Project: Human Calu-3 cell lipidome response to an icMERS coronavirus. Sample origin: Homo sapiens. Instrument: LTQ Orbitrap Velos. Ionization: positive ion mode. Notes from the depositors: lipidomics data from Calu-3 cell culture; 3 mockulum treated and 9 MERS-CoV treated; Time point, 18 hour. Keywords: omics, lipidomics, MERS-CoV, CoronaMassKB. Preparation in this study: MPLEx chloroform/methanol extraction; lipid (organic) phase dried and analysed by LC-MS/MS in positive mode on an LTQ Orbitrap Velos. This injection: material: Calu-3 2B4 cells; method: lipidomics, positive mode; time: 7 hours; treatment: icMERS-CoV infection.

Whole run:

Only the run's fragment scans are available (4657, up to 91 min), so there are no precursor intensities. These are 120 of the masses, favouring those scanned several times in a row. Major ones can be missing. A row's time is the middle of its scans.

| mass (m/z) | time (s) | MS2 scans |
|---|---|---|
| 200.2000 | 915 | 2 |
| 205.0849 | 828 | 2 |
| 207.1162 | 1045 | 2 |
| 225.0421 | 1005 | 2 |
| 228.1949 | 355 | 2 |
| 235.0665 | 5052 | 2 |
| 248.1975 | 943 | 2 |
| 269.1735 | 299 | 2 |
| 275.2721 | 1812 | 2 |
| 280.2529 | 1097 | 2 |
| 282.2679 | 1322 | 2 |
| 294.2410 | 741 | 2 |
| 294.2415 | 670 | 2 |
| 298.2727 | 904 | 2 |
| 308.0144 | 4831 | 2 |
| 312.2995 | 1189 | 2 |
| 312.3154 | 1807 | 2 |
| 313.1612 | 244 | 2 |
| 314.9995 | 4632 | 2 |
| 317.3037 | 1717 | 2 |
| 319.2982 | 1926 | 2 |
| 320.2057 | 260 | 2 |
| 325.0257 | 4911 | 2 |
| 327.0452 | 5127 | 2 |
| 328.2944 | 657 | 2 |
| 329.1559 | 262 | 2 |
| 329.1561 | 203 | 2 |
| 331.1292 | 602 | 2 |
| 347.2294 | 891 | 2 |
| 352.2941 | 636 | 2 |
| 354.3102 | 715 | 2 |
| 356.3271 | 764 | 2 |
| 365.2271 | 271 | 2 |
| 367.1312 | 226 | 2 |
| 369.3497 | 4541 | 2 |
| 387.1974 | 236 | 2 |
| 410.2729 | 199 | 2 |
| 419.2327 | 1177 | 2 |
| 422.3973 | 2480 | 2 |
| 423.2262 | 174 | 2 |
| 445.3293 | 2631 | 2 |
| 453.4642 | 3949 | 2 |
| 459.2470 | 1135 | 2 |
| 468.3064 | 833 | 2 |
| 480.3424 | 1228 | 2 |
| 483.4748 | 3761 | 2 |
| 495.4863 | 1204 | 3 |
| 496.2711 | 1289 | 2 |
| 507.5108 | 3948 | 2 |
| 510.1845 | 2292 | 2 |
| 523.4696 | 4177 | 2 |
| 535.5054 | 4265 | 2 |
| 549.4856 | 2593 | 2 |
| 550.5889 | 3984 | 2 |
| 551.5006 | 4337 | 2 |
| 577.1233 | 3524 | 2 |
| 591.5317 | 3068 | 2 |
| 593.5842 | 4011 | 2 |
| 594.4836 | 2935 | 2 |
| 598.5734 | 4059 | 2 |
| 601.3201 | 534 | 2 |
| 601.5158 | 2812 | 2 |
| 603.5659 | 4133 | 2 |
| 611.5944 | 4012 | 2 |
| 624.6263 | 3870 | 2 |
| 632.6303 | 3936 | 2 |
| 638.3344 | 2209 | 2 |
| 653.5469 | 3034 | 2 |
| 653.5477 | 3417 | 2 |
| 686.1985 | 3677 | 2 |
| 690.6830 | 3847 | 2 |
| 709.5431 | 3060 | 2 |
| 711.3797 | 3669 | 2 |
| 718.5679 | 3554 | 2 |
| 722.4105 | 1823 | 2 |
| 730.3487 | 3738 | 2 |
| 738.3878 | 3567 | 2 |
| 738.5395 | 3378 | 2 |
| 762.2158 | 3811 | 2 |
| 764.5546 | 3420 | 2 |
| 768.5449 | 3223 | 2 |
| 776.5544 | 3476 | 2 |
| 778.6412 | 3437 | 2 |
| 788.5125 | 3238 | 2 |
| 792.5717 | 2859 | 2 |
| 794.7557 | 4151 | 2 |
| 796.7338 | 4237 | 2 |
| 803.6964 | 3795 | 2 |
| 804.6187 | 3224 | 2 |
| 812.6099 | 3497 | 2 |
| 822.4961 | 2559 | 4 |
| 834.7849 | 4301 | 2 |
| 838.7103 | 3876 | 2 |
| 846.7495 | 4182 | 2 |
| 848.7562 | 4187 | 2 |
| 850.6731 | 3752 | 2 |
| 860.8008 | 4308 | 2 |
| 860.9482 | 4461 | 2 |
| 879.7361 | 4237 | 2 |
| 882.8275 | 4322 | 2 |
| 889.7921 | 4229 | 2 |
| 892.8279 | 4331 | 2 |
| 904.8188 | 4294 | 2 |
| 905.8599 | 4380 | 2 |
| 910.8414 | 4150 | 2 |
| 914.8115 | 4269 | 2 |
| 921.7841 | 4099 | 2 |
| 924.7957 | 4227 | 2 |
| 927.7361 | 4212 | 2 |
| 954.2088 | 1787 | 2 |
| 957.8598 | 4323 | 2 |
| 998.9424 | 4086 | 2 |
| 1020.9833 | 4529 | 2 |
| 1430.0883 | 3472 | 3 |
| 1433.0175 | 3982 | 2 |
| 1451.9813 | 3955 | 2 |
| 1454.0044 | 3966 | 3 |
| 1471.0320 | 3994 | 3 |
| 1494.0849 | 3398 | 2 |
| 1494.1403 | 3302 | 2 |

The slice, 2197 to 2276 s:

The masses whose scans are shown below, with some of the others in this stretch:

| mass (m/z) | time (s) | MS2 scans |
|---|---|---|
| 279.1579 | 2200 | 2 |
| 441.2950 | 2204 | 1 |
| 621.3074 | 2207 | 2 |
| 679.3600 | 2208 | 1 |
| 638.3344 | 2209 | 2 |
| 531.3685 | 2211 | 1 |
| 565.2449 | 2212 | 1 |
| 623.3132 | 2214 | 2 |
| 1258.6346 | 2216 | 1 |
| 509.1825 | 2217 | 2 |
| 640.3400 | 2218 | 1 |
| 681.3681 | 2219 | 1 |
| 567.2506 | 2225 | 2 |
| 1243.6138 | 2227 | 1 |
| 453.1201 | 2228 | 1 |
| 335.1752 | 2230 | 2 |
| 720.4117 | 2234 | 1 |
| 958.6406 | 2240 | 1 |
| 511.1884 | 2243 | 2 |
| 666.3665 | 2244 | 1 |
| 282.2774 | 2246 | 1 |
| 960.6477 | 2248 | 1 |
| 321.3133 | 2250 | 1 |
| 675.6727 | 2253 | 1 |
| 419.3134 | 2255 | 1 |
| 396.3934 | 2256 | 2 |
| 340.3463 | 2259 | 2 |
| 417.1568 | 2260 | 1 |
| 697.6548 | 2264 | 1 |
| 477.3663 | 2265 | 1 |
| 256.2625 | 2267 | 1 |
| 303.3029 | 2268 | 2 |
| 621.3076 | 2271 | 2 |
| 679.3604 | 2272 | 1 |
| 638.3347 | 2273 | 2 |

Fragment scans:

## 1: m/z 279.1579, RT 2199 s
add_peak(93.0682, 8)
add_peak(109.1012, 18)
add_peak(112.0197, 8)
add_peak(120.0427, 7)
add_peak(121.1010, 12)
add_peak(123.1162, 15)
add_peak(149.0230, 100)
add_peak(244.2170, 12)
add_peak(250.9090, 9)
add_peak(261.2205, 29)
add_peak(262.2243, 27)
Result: Tentatively Dibutyl phthalate, CCCCOC(=O)c1ccccc1C(=O)OCCCC or a related isomer (C16H22O4, [M+H]+). Class: Benzene and substituted derivatives. This scan alone may not settle the call.
Peak formulas, by exact mass: 109.1012: C8H13+ | 121.1010: C9H13+ | 123.1162: C9H15+ | 149.0230: C8H5O3+

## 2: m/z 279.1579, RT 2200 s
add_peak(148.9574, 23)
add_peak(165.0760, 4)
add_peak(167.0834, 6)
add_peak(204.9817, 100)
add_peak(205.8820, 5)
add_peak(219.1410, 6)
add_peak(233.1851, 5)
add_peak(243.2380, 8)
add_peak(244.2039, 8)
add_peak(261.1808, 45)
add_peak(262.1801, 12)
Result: Ion formula C16H23O4+; adduct and structure open. This scan alone may not settle the call. Much of the strong signal is not assigned to this ion.

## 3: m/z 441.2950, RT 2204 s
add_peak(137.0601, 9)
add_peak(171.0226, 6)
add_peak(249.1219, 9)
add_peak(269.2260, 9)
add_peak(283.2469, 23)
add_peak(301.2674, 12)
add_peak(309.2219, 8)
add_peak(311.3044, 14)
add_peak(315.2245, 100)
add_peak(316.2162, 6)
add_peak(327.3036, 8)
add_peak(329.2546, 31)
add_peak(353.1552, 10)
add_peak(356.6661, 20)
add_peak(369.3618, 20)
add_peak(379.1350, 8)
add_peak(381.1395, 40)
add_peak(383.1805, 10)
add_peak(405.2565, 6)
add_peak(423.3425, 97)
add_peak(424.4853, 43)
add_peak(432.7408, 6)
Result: Best ion formula, uncertain: C26H42NaO4+. This scan alone may not settle the call.

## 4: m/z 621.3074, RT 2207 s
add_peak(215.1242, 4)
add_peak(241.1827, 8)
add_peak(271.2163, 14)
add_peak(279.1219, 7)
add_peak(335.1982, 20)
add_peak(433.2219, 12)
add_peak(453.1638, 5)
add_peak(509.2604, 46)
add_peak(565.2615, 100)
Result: Ion formula C33H51O7P2+; adduct and structure open. This scan alone may not settle the call.

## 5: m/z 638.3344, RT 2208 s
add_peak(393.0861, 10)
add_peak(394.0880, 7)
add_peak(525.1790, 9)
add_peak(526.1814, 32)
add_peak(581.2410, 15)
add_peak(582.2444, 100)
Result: Best ion formula, uncertain: C33H54NO7P2+. This ion alone may not settle the call. Much of the strong signal is not assigned to this ion.

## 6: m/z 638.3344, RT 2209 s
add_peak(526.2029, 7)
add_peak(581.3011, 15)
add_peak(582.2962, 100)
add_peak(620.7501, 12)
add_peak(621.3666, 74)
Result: Best ion formula, uncertain: C33H54NO7P2+. This ion alone may not settle the call. Much of the strong signal is not assigned to this ion.

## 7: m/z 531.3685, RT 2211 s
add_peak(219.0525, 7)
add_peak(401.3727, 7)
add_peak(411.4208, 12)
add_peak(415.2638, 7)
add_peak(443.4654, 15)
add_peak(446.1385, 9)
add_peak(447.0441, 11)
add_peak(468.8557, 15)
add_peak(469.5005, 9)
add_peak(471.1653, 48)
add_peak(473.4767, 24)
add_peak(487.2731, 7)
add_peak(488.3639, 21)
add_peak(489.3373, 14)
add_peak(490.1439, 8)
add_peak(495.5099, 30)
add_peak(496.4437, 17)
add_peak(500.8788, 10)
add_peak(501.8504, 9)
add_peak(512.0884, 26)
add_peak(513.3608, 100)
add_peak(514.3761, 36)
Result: Losses from the precursor: H2O to 513.3608, HNCO to 488.3639.

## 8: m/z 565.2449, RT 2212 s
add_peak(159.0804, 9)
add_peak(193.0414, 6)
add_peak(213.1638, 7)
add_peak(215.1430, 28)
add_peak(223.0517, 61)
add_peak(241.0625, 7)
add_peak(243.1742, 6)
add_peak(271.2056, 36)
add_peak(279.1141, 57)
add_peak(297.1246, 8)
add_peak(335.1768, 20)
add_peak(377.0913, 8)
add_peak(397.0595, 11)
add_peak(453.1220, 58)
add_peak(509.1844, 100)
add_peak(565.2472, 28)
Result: Best ion formula, uncertain: C29H43O7P2+.
Peak formulas, by exact mass: 159.0804: C11H11O+ | 213.1638: C16H21+ | 215.1430: C15H19O+ | 223.0517: C11H12O3P+ | 241.0625: C11H14O4P+ | 243.1742: C17H23O+ | 271.2056: C19H27O+ | 279.1141: C15H20O3P+ | 297.1246: C15H22O4P+ | 335.1768: C19H28O3P+ | 377.0913: C15H23O7P2+ | 397.0595: C17H19O7P2+ | 453.1220: C21H27O7P2+ | 509.1844: C25H35O7P2+ | 565.2472: precursor

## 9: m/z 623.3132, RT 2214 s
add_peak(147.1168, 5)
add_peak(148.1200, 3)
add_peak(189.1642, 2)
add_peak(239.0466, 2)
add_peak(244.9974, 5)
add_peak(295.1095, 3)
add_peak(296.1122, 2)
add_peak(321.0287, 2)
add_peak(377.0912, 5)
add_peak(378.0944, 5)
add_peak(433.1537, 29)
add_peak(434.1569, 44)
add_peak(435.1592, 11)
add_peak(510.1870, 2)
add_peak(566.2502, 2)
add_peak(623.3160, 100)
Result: Best ion formula, uncertain: C33H51O7P2+. What was isolated is the M+2 isotope of that ion.

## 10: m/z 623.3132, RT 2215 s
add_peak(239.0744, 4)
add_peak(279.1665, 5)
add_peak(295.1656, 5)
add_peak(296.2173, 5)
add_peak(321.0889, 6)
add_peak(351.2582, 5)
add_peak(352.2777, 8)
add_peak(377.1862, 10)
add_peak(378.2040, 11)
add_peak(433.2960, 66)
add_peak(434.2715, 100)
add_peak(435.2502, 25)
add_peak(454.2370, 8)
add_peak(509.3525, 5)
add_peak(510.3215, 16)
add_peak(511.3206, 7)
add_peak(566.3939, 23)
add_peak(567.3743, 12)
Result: Best ion formula, uncertain: C33H51O7P2+. What was isolated is the M+2 isotope of that ion.

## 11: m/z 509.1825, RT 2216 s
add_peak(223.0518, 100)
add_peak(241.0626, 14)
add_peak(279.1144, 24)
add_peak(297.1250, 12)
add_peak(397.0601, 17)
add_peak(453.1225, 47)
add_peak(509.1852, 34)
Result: Reads as metal adduct ion.

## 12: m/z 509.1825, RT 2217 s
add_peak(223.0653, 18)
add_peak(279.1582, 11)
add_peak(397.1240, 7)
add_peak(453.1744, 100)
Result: Candidate ion formulas, none certain: C26H29N4O5S+ 0.10.

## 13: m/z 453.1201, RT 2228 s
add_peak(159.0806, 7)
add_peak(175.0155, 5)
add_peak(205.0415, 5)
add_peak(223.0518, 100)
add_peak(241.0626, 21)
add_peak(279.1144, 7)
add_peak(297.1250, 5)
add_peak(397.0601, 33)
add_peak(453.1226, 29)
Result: Candidate ion formulas, none certain: C21H27O7P2+ 0.35. Losses from the precursor: C4H8 to 397.0601.

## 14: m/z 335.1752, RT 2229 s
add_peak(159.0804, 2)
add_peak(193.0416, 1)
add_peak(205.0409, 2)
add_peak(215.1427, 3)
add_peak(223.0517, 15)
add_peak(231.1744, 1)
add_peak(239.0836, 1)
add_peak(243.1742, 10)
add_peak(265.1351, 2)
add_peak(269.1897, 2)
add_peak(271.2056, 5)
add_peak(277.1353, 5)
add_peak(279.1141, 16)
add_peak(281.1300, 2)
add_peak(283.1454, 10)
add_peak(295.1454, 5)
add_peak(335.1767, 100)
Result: Candidate ion formulas, none certain: C20H28ClO2+ 0.37. Losses from the precursor: C4H8 to 279.1141.

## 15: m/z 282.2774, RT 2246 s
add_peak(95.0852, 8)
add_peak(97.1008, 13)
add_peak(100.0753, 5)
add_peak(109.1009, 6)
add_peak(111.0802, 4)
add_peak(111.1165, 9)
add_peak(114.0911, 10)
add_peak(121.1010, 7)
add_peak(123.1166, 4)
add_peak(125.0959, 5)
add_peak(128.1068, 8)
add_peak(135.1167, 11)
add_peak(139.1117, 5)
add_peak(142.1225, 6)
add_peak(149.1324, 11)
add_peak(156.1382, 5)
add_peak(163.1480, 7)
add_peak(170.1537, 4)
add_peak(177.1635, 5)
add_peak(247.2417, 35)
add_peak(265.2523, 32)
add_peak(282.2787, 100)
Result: A weak lead: FA 18:1 amide, C18H35NO, [M+H]+.
Peak formulas, by exact mass: 95.0852: C7H11+ | 97.1008: C7H13+ | 100.0753: C5H10NO+ | 109.1009: C8H13+ | 111.0802: C7H11O+ | 111.1165: C8H15+ | 114.0911: C6H12NO+ | 121.1010: C9H13+ | 123.1166: C9H15+ | 125.0959: C8H13O+ | 128.1068: C7H14NO+ | 135.1167: C10H15+ | 139.1117: C9H15O+ | 142.1225: C8H16NO+ | 149.1324: C11H17+ | 156.1382: C9H18NO+ | 170.1537: C10H20NO+ | 247.2417: C18H31+ | 265.2523: C18H33O+ | 282.2787: precursor

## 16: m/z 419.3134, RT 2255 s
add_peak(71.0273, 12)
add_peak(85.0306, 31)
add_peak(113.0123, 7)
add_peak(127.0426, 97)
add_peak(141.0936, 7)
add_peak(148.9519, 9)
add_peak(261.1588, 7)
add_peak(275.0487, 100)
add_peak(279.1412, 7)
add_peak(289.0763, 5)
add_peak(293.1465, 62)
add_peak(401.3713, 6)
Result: Ion formula C26H43O4+; adduct and structure open. This scan alone may not settle the call. Much of the strong signal is not assigned to this ion.

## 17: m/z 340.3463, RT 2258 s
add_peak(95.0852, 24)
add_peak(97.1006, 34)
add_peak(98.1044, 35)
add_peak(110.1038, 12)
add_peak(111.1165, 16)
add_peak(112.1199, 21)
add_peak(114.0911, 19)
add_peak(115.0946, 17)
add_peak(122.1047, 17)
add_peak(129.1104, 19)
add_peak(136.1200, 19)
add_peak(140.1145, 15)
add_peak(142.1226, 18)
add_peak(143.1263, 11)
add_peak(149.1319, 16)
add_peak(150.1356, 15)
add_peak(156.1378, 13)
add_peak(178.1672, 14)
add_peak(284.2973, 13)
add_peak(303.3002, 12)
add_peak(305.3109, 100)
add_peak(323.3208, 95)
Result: Losses from the precursor: NH3 to 323.3208, H2O + NH3 to 305.3109. Small ions: 114.0911 C6H12NO+, 111.1165 C8H15+, 97.1006 C7H13+, 95.0852 C7H11+.

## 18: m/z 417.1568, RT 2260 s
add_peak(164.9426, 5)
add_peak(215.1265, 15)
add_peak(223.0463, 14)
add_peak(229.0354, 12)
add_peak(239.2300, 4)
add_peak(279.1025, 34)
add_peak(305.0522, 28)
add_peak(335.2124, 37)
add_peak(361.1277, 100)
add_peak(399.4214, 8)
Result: Best ion formula, uncertain: C19H31O6P2+. This scan alone may not settle the call. Much of the strong signal is not assigned to this ion.

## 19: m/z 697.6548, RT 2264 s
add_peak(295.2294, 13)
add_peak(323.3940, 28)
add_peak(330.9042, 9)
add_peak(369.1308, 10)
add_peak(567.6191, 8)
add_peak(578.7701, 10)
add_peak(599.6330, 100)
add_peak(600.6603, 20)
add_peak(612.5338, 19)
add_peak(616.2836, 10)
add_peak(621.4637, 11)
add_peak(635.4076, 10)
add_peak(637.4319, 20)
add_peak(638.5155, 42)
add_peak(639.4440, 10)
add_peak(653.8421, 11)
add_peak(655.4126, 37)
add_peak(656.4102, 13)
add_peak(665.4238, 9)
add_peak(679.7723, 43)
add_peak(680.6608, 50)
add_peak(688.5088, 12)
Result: Best ion formula, uncertain: C44H86N2NaO2+. This ion alone may not settle the call.

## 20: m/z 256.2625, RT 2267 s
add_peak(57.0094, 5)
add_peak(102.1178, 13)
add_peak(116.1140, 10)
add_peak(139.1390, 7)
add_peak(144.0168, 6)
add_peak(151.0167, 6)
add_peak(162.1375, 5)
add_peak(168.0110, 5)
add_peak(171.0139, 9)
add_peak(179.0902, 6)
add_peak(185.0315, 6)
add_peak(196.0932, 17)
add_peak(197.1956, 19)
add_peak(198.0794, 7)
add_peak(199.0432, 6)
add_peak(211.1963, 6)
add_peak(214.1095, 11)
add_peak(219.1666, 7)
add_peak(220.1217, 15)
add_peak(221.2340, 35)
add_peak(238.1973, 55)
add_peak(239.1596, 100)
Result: Best ion formula, uncertain: C16H34NO+. Much of the strong signal is not assigned to this ion.

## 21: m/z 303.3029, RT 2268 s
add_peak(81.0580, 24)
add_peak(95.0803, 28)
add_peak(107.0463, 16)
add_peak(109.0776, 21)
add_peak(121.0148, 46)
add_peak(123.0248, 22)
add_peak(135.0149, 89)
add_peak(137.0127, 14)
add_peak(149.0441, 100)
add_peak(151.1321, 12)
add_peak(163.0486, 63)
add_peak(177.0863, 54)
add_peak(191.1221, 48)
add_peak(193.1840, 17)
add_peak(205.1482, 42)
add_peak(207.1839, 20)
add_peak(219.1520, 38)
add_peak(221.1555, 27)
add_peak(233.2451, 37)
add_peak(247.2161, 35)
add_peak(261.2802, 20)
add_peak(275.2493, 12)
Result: Ion formula C22H39+; adduct and structure open. This scan alone may not settle the call. Much of the strong signal is not assigned to this ion.

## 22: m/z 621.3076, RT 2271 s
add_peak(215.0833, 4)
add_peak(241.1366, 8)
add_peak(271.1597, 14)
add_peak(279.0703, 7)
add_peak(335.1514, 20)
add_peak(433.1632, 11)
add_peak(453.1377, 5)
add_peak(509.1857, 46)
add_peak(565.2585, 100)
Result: Ion formula C33H51O7P2+; adduct and structure open. This scan alone may not settle the call.

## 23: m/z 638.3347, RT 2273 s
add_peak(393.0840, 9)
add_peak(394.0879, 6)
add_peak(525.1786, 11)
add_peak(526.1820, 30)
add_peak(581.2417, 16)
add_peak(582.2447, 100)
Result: Best ion formula, uncertain: C33H54NO7P2+. This ion alone may not settle the call. Much of the strong signal is not assigned to this ion.

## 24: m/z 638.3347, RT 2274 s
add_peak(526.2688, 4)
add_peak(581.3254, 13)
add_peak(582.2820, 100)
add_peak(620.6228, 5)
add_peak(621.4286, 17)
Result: Best ion formula, uncertain: C33H54NO7P2+. This ion alone may not settle the call.

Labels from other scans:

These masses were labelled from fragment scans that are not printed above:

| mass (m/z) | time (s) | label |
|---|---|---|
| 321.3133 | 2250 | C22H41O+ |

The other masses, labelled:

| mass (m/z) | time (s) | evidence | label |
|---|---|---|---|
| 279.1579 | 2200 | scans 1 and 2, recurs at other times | tentatively Dibutyl phthalate or an isomer, C16H22O4 [M+H]+, usually a lab contaminant (perhaps background, or a peak's tail) |
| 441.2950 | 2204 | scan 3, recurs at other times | tentatively C26H42NaO4+ (perhaps background, or a peak's tail) |
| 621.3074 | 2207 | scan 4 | probably C33H51O7P2+ |
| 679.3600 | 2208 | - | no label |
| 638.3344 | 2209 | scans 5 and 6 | tentatively C33H54NO7P2+ (the spectrum may be mixed) |
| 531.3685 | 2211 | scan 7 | no label |
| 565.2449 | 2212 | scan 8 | tentatively C29H43O7P2+ |
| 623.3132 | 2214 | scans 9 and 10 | perhaps an isotope peak of C33H51O7P2+ |
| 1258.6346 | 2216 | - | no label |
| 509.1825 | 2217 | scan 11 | probably a metal adduct ion |
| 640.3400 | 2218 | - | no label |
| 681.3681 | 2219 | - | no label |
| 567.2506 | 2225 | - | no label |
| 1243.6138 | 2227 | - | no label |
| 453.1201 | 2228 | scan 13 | no label |
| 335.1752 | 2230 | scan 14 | no label |
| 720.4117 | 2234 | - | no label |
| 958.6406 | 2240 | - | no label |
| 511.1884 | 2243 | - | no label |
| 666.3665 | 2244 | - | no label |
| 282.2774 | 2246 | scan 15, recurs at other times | tentatively FA 18:1 amide, C18H35NO [M+H]+, usually a lab contaminant (perhaps background, or a peak's tail) |
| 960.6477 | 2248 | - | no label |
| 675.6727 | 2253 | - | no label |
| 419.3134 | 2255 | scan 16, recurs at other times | probably C26H43O4+ (the spectrum may be mixed) (perhaps background, or a peak's tail) |
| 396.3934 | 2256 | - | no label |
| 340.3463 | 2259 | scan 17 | no label |
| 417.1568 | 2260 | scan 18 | tentatively C19H31O6P2+ (the spectrum may be mixed) |
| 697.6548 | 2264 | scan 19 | tentatively C44H86N2NaO2+ |
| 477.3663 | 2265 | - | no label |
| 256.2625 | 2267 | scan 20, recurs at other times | tentatively C16H34NO+ (the spectrum may be mixed) (perhaps background, or a peak's tail) |
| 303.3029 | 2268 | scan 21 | probably C22H39+ (the spectrum may be mixed) |
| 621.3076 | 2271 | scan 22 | probably C33H51O7P2+ |
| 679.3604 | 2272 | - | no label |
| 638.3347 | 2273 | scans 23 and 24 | tentatively C33H54NO7P2+ (the spectrum may be mixed) |